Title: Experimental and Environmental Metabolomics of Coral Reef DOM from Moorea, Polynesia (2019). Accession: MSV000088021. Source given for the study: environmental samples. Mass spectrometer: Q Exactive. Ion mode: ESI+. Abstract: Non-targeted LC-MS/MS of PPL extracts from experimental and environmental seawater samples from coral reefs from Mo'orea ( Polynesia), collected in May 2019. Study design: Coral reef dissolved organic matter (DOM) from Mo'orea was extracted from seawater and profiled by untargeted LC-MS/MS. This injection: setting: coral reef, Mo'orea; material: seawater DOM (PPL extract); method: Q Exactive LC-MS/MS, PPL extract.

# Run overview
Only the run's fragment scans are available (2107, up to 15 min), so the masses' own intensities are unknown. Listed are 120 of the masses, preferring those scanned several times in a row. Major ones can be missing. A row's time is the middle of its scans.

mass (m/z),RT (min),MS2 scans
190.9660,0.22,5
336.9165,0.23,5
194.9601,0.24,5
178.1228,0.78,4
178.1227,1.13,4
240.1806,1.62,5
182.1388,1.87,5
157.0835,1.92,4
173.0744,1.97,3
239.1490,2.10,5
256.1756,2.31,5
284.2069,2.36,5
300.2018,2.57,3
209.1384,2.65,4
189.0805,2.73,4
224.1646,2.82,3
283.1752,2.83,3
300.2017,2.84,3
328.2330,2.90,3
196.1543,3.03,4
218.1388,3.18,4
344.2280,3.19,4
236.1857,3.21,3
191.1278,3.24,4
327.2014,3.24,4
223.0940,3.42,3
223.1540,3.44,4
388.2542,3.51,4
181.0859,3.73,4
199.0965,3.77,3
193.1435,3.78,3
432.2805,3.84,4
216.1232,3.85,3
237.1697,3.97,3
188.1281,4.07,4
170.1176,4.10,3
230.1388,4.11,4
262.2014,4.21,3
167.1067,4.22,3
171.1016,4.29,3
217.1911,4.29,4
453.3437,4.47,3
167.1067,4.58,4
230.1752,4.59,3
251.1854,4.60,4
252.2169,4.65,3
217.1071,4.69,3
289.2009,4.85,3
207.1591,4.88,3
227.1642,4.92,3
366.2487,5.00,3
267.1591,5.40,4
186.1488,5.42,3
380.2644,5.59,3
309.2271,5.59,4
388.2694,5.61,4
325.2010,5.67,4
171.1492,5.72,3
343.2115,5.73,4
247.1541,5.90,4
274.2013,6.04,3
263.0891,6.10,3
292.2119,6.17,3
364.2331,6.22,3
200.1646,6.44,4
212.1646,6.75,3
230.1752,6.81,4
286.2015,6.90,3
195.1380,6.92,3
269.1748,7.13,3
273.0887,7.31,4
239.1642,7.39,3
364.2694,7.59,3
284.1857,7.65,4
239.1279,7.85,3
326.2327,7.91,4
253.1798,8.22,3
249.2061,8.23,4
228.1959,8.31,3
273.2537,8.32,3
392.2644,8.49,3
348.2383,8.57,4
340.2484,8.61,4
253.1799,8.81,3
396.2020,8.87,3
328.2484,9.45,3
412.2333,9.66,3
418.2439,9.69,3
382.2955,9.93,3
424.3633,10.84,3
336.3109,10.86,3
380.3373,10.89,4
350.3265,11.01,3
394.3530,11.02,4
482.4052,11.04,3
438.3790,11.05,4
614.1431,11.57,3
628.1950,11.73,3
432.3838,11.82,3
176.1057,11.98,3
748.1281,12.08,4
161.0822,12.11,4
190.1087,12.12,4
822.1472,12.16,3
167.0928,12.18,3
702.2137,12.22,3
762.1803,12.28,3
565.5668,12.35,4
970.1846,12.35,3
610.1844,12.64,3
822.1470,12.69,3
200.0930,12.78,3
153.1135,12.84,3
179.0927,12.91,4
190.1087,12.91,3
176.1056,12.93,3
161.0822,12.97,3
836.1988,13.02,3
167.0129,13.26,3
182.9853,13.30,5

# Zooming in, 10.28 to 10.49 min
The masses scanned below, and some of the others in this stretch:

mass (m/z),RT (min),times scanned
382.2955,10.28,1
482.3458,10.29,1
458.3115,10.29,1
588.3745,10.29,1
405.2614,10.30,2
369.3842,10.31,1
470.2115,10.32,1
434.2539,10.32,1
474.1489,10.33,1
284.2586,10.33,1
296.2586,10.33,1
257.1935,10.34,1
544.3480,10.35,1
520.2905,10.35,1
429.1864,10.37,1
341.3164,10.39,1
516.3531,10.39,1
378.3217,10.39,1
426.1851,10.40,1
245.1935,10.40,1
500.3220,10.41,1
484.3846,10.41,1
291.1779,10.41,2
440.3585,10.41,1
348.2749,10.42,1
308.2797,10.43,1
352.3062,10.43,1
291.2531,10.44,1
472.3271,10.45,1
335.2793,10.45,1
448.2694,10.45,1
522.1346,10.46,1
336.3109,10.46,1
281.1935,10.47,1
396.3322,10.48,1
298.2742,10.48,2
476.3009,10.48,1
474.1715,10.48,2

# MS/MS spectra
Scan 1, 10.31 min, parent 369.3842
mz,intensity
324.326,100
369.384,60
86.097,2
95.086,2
[M+H]+ of C23H48N2O; probably Stearamidopropyl dimethylamine, CCCCCCCCCCCCCCCCCC(=O)NCCCN(C)C or a near isomer. Confidence 0.81.
Peak assignments: 369.384 C23H49N2O+ precursor | 324.326 C21H42NO+ (C2H7N lost)

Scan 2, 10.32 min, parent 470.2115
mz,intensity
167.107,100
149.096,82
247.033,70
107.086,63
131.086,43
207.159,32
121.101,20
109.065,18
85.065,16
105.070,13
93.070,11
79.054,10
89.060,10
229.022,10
Small ions: 167.107 C10H15O2+, 149.096 C10H13O+, 131.086 C10H11+, 109.065 C7H9O+, 107.086 C8H11+, 105.070 C8H9+, 93.070 C7H9+, 89.060 C4H9O2+, 85.065 C5H9O+, 79.054 C6H7+. Formula: undetermined. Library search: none.

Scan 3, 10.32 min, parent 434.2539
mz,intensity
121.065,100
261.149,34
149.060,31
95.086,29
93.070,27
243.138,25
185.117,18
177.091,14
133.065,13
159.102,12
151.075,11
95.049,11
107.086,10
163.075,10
Composition C24H36NO6+; not identified further. Confidence 0.99.
Peak assignments: 261.149 C16H21O3+ | 243.138 C16H19O2+ | 185.117 C10H17O3+ | 177.091 C11H13O2+ | 163.075 C10H11O2+ | 159.102 C8H15O3+ | 151.075 C9H11O2+ | 149.060 C9H9O2+ | 133.065 C9H9O+ | 121.065 C8H9O+ | 107.086 C8H11+ | 95.086 C7H11+ | 95.049 C6H7O+ | 93.070 C7H9+

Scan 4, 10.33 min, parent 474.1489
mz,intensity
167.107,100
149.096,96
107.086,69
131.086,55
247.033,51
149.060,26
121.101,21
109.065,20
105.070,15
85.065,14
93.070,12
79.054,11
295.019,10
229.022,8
Small ions: 167.107 C10H15O2+, 149.096 C10H13O+, 131.086 C10H11+, 109.065 C7H9O+, 107.086 C8H11+, 105.070 C8H9+, 93.070 C7H9+, 85.065 C5H9O+, 79.054 C6H7+. Tentative formulas, best first: C20H25N3NaO9+ 0.13. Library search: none.

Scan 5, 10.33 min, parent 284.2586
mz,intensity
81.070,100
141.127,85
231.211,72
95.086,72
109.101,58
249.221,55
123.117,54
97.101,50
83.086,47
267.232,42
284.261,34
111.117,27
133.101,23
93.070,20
Composition C17H34NO2+; not identified further. Confidence 1.00.
Peak assignments: 284.261 C17H34NO2+ precursor | 267.232 C17H31O2+ (NH3 lost) | 249.221 C17H29O+ (H2O + NH3 lost) | 231.211 C17H27+ (2 H2O + NH3 lost) | 141.127 C9H17O+ | 133.101 C10H13+ | 123.117 C9H15+ | 111.117 C8H15+ | 109.101 C8H13+ | 97.101 C7H13+ | 95.086 C7H11+ | 93.070 C7H9+ | 83.086 C6H11+ | 81.070 C6H9+

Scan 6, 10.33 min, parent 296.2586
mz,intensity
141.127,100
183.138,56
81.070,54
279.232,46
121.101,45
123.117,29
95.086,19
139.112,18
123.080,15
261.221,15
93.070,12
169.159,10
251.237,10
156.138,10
Composition C18H34NO2+; not identified further. Confidence 1.00.
Peak assignments: 279.232 C18H31O2+ (NH3 lost) | 261.221 C18H29O+ (H2O + NH3 lost) | 251.237 C17H31O+ (CH3NO lost) | 183.138 C11H19O2+ | 169.159 C11H21O+ | 156.138 C9H18NO+ | 141.127 C9H17O+ | 139.112 C9H15O+ | 123.117 C9H15+ | 123.080 C8H11O+ | 95.086 C7H11+ | 93.070 C7H9+ | 81.070 C6H9+

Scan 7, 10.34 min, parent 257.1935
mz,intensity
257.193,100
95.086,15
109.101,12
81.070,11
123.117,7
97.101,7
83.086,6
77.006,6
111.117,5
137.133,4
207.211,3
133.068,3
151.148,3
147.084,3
Composition C15H29OS+; not identified further. Confidence 0.95.
Peak assignments: 257.193 C15H29OS+ precursor | 207.211 C15H27+ (H2OS lost) | 151.148 C11H19+ | 147.084 C7H15OS+ | 137.133 C10H17+ | 133.068 C6H13OS+ | 123.117 C9H15+ | 111.117 C8H15+ | 109.101 C8H13+ | 97.101 C7H13+ | 95.086 C7H11+ | 83.086 C6H11+ | 81.070 C6H9+ | 77.006 C2H5OS+

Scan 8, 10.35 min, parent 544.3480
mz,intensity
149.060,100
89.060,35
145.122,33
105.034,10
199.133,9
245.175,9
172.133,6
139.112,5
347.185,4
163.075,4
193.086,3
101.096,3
Likely formula C28H46O9 ([M+NH4]+, ion C28H50NO9+). Confidence 0.95.
Peak assignments: 245.175 C13H25O4+ | 199.133 C11H19O3+ | 172.133 C9H18NO2+ | 163.075 C10H11O2+ | 149.060 C9H9O2+ | 145.122 C8H17O2+ | 139.112 C9H15O+ | 105.034 C7H5O+ | 89.060 C4H9O2+

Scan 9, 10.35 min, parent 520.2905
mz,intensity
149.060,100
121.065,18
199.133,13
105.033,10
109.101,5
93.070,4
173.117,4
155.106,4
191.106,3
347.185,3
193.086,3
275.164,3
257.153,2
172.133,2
Tentative composition C28H42NO8+. Confidence 0.63.
Peak assignments: 199.133 C11H19O3+ | 149.060 C9H9O2+ | 121.065 C8H9O+ | 109.101 C8H13+ | 105.033 C7H5O+

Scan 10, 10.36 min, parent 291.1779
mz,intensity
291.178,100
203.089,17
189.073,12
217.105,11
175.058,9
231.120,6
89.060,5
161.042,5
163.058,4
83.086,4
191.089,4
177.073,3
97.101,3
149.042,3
Tentative composition C18H27OS+. Confidence 0.90.
Peak assignments: 291.178 C18H27OS+ precursor | 231.120 C15H19S+ (C3H8O lost) | 217.105 C14H17S+ (C4H10O lost) | 203.089 C13H15S+ (C5H12O lost) | 191.089 C12H15S+ | 189.073 C12H13S+ | 177.073 C11H13S+ | 175.058 C11H11S+ | 163.058 C10H11S+ | 161.042 C10H9S+ | 149.042 C9H9S+ | 97.101 C7H13+ | 83.086 C6H11+

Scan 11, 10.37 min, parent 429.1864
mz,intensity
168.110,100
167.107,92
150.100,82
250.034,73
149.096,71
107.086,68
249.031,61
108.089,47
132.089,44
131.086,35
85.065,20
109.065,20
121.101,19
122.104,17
Small ions: 167.107 C10H15O2+, 149.096 C10H13O+, 131.086 C10H11+, 109.065 C7H9O+, 107.086 C8H11+, 85.065 C5H9O+. Formula: undetermined. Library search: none.

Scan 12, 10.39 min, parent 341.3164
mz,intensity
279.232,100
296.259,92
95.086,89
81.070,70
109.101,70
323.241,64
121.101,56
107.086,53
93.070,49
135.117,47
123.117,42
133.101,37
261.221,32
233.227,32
Tentative composition C20H41N2O2+. This ion alone may not settle the call. Confidence 0.76.
Peak assignments: 296.259 C18H34NO2+ (C2H7N lost) | 233.227 C17H29+ | 135.117 C10H15+ | 133.101 C10H13+ | 123.117 C9H15+ | 109.101 C8H13+ | 107.086 C8H11+ | 95.086 C7H11+ | 93.070 C7H9+ | 81.070 C6H9+

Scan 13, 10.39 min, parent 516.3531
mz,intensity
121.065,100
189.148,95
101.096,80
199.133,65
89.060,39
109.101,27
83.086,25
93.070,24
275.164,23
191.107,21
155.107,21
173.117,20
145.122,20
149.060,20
Likely formula C27H46O8 ([M+NH4]+, ion C27H50NO8+). Confidence 0.86.
Peak assignments: 275.164 C17H23O3+ | 199.133 C11H19O3+ | 191.107 C12H15O2+ | 189.148 C10H21O3+ | 173.117 C9H17O3+ | 155.107 C9H15O2+ | 149.060 C9H9O2+ | 145.122 C8H17O2+ | 121.065 C8H9O+ | 109.101 C8H13+ | 101.096 C6H13O+ | 93.070 C7H9+ | 83.086 C6H11+

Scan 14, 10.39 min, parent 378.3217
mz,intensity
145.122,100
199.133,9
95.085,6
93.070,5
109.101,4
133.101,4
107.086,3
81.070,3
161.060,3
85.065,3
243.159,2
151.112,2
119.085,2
Likely formula C20H40O5 ([M+NH4]+, ion C20H44NO5+). This scan alone may not settle the call. Confidence 0.83.
Structure candidates, most likely first: 1,6,11,16,21-pentaoxacyclopentacosane, C1CCOCCCCOCCCCOCCCCOCCCCOC1 as [M+NH4]+, p=0.48 | 4-[4-[4-[4-(4-aminobutoxy)butoxy]butoxy]butoxy]butan-1-ol, NCCCCOCCCCOCCCCOCCCCOCCCCO as [M+H]+, p=0.04 | other, p=0.48
Peak assignments: 199.133 C11H19O3+ | 145.122 C8H17O2+ | 109.101 C8H13+ | 95.085 C7H11+ | 93.070 C7H9+

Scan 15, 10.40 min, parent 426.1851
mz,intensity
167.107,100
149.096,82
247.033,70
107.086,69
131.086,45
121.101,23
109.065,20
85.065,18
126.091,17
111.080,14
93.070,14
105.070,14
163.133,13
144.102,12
Likely formula C18H33BrO5 ([M+NH4]+, ion C18H37BrNO5+). Confidence 0.74.
Peak assignments: 167.107 C10H15O2+ | 163.133 C8H19O3+ | 149.096 C10H13O+ | 131.086 C10H11+ | 111.080 C7H11O+ | 109.065 C7H9O+ | 107.086 C8H11+ | 105.070 C8H9+ | 93.070 C7H9+ | 85.065 C5H9O+

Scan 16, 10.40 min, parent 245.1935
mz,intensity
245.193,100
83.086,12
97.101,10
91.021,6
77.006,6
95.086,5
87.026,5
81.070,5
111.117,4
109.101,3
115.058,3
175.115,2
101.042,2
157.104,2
Likely formula C14H28OS ([M+H]+, ion C14H29OS+). Confidence 0.90.
Peak assignments: 245.193 C14H29OS+ precursor | 175.115 C9H19OS+ (C5H10 lost) | 115.058 C6H11S+ | 111.117 C8H15+ | 109.101 C8H13+ | 101.042 C5H9S+ | 97.101 C7H13+ | 95.086 C7H11+ | 91.021 C3H7OS+ | 87.026 C4H7S+ | 83.086 C6H11+ | 81.070 C6H9+ | 77.006 C2H5OS+

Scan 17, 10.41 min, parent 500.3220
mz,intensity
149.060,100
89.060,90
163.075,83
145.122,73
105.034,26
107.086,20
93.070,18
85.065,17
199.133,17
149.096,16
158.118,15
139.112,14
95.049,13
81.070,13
Tentative composition C26H46NO8+. Confidence 0.81.
Peak assignments: 199.133 C11H19O3+ | 163.075 C10H11O2+ | 158.118 C8H16NO2+ | 149.096 C10H13O+ | 149.060 C9H9O2+ | 145.122 C8H17O2+ | 139.112 C9H15O+ | 107.086 C8H11+ | 105.034 C7H5O+ | 95.049 C6H7O+ | 93.070 C7H9+ | 89.060 C4H9O2+ | 85.065 C5H9O+ | 81.070 C6H9+

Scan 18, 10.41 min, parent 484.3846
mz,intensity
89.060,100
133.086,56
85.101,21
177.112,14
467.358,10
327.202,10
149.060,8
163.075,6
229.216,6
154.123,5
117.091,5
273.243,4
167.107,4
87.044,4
Likely formula C24H50O8 ([M+NH4]+, ion C24H54NO8+). Confidence 0.99. Likely class: Organooxygen compounds.
Structure candidates for C24H50O8 [M+NH4]+, most likely first: CCCCCCCCCCOCCOCCOCCOCCOCCOCCOCCO, p=0.50 | other, p=0.50
Peak assignments: 467.358 C24H51O8+ (NH3 lost) | 327.202 C14H31O8+ | 229.216 C14H29O2+ | 177.112 C8H17O4+ | 163.075 C10H11O2+ | 154.123 C9H16NO+ | 149.060 C9H9O2+ | 133.086 C6H13O3+ | 117.091 C6H13O2+ | 89.060 C4H9O2+ | 85.101 C6H13+

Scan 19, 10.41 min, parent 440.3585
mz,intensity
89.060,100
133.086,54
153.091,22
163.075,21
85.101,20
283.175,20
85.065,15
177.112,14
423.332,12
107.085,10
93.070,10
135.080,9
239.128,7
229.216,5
Tentatively CCCCCCCCCCOCCOCCOCCOCCOCCOCCO or a related isomer (C22H46O7, [M+NH4]+). Confidence 0.51. Likely class: Organooxygen compounds.
Structure candidates for C22H46O7 [M+NH4]+, most likely first: CCCCCCCCCCOCCOCCOCCOCCOCCOCCO, p=0.16 | other, p=0.84
Peak assignments: 423.332 C22H47O7+ (NH3 lost) | 283.175 C12H27O7+ | 229.216 C14H29O2+ | 177.112 C8H17O4+ | 163.075 C10H11O2+ | 153.091 C9H13O2+ | 135.080 C9H11O+ | 133.086 C6H13O3+ | 107.085 C8H11+ | 93.070 C7H9+ | 89.060 C4H9O2+ | 85.101 C6H13+ | 85.065 C5H9O+

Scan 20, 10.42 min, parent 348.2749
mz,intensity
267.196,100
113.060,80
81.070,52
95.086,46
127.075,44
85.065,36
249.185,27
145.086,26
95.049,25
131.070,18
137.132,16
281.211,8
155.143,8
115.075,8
Likely formula C18H34O5 ([M+NH4]+, ion C18H38NO5+). Confidence 0.94.
Peak assignments: 281.211 C17H29O3+ | 267.196 C16H27O3+ | 249.185 C16H25O2+ | 155.143 C10H19O+ | 145.086 C7H13O3+ | 137.132 C10H17+ | 131.070 C6H11O3+ | 127.075 C7H11O2+ | 115.075 C6H11O2+ | 113.060 C6H9O2+ | 95.086 C7H11+ | 95.049 C6H7O+ | 85.065 C5H9O+ | 81.070 C6H9+

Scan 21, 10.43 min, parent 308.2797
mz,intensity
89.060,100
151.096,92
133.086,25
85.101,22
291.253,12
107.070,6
Tentatively 2-[2-(2-decoxyethoxy)ethoxy]ethanol, CCCCCCCCCCOCCOCCOCCO or a related isomer (C16H34O4, [M+NH4]+). Confidence 0.56. Likely class: Organooxygen compounds.
Peak assignments: 291.253 C16H35O4+ (NH3 lost) | 151.096 C6H15O4+ | 107.070 C4H11O3+ | 85.101 C6H13+

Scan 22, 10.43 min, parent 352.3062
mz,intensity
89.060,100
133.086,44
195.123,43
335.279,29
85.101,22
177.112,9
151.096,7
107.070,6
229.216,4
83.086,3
Likely formula C18H38O5 ([M+NH4]+, ion C18H42NO5+). Confidence 0.99. Likely class: Organooxygen compounds.
Structure candidates for C18H38O5 [M+NH4]+, most likely first: 2-[2-[2-(2-decoxyethoxy)ethoxy]ethoxy]ethanol, CCCCCCCCCCOCCOCCOCCOCCO, p=0.37 | 2-[2-[2-[2-(8-methylnonoxy)ethoxy]ethoxy]ethoxy]ethanol, CC(C)CCCCCCCOCCOCCOCCOCCO, p=0.05 | other, p=0.58
Peak assignments: 335.279 C18H39O5+ (NH3 lost) | 195.123 C8H19O5+ | 151.096 C6H15O4+ | 107.070 C4H11O3+ | 85.101 C6H13+

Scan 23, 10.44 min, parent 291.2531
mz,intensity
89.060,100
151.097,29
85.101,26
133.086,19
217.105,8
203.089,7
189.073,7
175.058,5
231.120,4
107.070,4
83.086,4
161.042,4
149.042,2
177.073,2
Comes out with scan 21, and the two masses fit one molecule, C16H34O4, as [M+NH4]+ there and [M+H]+ here. Tentatively 2-[2-(2-decoxyethoxy)ethoxy]ethanol, CCCCCCCCCCOCCOCCOCCO or a related isomer (C16H34O4, [M+H]+). Confidence 0.55. Likely class: Organooxygen compounds.
Peak assignments: 151.097 C6H15O4+ | 85.101 C6H13+

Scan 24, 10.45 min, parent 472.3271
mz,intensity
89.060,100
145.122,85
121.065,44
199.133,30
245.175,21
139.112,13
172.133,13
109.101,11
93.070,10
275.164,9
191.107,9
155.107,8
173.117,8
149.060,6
Likely formula C25H42O7 ([M+NH4]+, ion C25H46NO7+). Confidence 0.71.
Peak assignments: 245.175 C13H25O4+ | 199.133 C11H19O3+ | 191.107 C12H15O2+ | 173.117 C9H17O3+ | 172.133 C9H18NO2+ | 155.107 C9H15O2+ | 149.060 C9H9O2+ | 145.122 C8H17O2+ | 139.112 C9H15O+ | 121.065 C8H9O+ | 109.101 C8H13+ | 93.070 C7H9+

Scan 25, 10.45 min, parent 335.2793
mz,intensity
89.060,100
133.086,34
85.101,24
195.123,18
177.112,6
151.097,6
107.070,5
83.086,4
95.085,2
Elutes with scan 22, and the two masses fit one molecule, C18H38O5, as [M+NH4]+ there and [M+H]+ here. That would make the ion C18H39O5+.
Peak assignments: 195.123 C8H19O5+ | 151.097 C6H15O4+ | 107.070 C4H11O3+ | 83.086 C6H11+

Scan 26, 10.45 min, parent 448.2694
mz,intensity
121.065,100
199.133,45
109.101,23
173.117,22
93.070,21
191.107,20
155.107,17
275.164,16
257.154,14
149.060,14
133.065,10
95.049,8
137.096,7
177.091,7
Likely formula C25H34O6 ([M+NH4]+, ion C25H38NO6+). Confidence 0.95.
Peak assignments: 275.164 C17H23O3+ | 257.154 C17H21O2+ | 199.133 C11H19O3+ | 191.107 C12H15O2+ | 177.091 C11H13O2+ | 173.117 C9H17O3+ | 155.107 C9H15O2+ | 149.060 C9H9O2+ | 137.096 C9H13O+ | 133.065 C9H9O+ | 121.065 C8H9O+ | 109.101 C8H13+ | 95.049 C6H7O+ | 93.070 C7H9+

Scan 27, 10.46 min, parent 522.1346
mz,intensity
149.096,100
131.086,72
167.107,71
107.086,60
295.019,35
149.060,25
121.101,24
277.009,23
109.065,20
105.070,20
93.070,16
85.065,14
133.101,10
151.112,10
Small ions: 167.107 C10H15O2+, 151.112 C10H15O+, 149.096 C10H13O+, 133.101 C10H13+, 131.086 C10H11+, 109.065 C7H9O+, 107.086 C8H11+, 105.070 C8H9+, 93.070 C7H9+, 85.065 C5H9O+. Formula: undetermined. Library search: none.

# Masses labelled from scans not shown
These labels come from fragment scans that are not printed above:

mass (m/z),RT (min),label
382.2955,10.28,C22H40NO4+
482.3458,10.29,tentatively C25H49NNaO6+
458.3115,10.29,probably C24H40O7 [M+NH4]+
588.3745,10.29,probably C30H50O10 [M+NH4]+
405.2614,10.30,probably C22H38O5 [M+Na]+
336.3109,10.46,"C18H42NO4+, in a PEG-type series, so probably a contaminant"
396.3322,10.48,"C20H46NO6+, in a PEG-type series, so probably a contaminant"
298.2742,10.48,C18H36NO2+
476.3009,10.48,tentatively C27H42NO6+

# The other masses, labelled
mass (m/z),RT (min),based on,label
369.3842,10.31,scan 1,"likely Stearamidopropyl dimethylamine or an isomer, C23H48N2O [M+H]+, usually a lab contaminant"
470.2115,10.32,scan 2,unknown
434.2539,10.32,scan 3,C24H36NO6+
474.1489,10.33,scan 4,unknown
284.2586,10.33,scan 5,C17H34NO2+
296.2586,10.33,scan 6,C18H34NO2+
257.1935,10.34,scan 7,C15H29OS+
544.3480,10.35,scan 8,probably C28H46O9 [M+NH4]+
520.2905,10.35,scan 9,tentatively C28H42NO8+
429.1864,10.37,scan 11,unknown
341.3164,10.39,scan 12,tentatively C20H41N2O2+
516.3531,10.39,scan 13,probably C27H46O8 [M+NH4]+
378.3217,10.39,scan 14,probably C20H40O5 [M+NH4]+
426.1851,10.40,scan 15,probably C18H33BrO5 [M+NH4]+
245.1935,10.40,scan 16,probably C14H28OS [M+H]+
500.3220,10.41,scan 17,tentatively C26H46NO8+
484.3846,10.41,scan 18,"probably C24H50O8 [M+NH4]+, in a PEG-type series, so probably a contaminant"
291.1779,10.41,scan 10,tentatively C18H27OS+
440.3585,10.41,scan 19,"tentatively CCCCCCCCCCOCCOCCOCCOCCOCCOCCO or an isomer, C22H46O7 [M+NH4]+, usually a lab contaminant"
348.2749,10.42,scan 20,probably C18H34O5 [M+NH4]+
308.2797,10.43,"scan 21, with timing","probably [M+NH4]+ of the molecule that gives 291.2531 (tentatively 2-[2-(2-decoxyethoxy)ethoxy]ethanol or an isomer), usually a lab contaminant"
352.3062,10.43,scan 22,"probably C18H38O5 [M+NH4]+, in a PEG-type series, so probably a contaminant"
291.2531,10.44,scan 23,"tentatively 2-[2-(2-decoxyethoxy)ethoxy]ethanol or an isomer, C16H34O4 [M+H]+, usually a lab contaminant"
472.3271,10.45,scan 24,probably C25H42O7 [M+NH4]+
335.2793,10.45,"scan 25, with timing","probably [M+H]+ of the molecule that gives 352.3062 (C18H38O5), in a PEG-type series, so probably a contaminant"
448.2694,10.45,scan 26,probably C25H34O6 [M+NH4]+
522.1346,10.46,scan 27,unknown
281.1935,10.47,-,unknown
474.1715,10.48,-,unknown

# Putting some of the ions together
- At 10.43 min, 2 masses probably come from one molecule, C18H38O5, in a PEG-type series, so probably a contaminant: 352.3062 [M+NH4]+ and 335.2793 [M+H]+.
- At 10.44 min, 2 masses probably come from one molecule, tentatively 2-[2-(2-decoxyethoxy)ethoxy]ethanol or an isomer (C16H34O4), usually a lab contaminant: 291.2531 [M+H]+ and 308.2797 [M+NH4]+.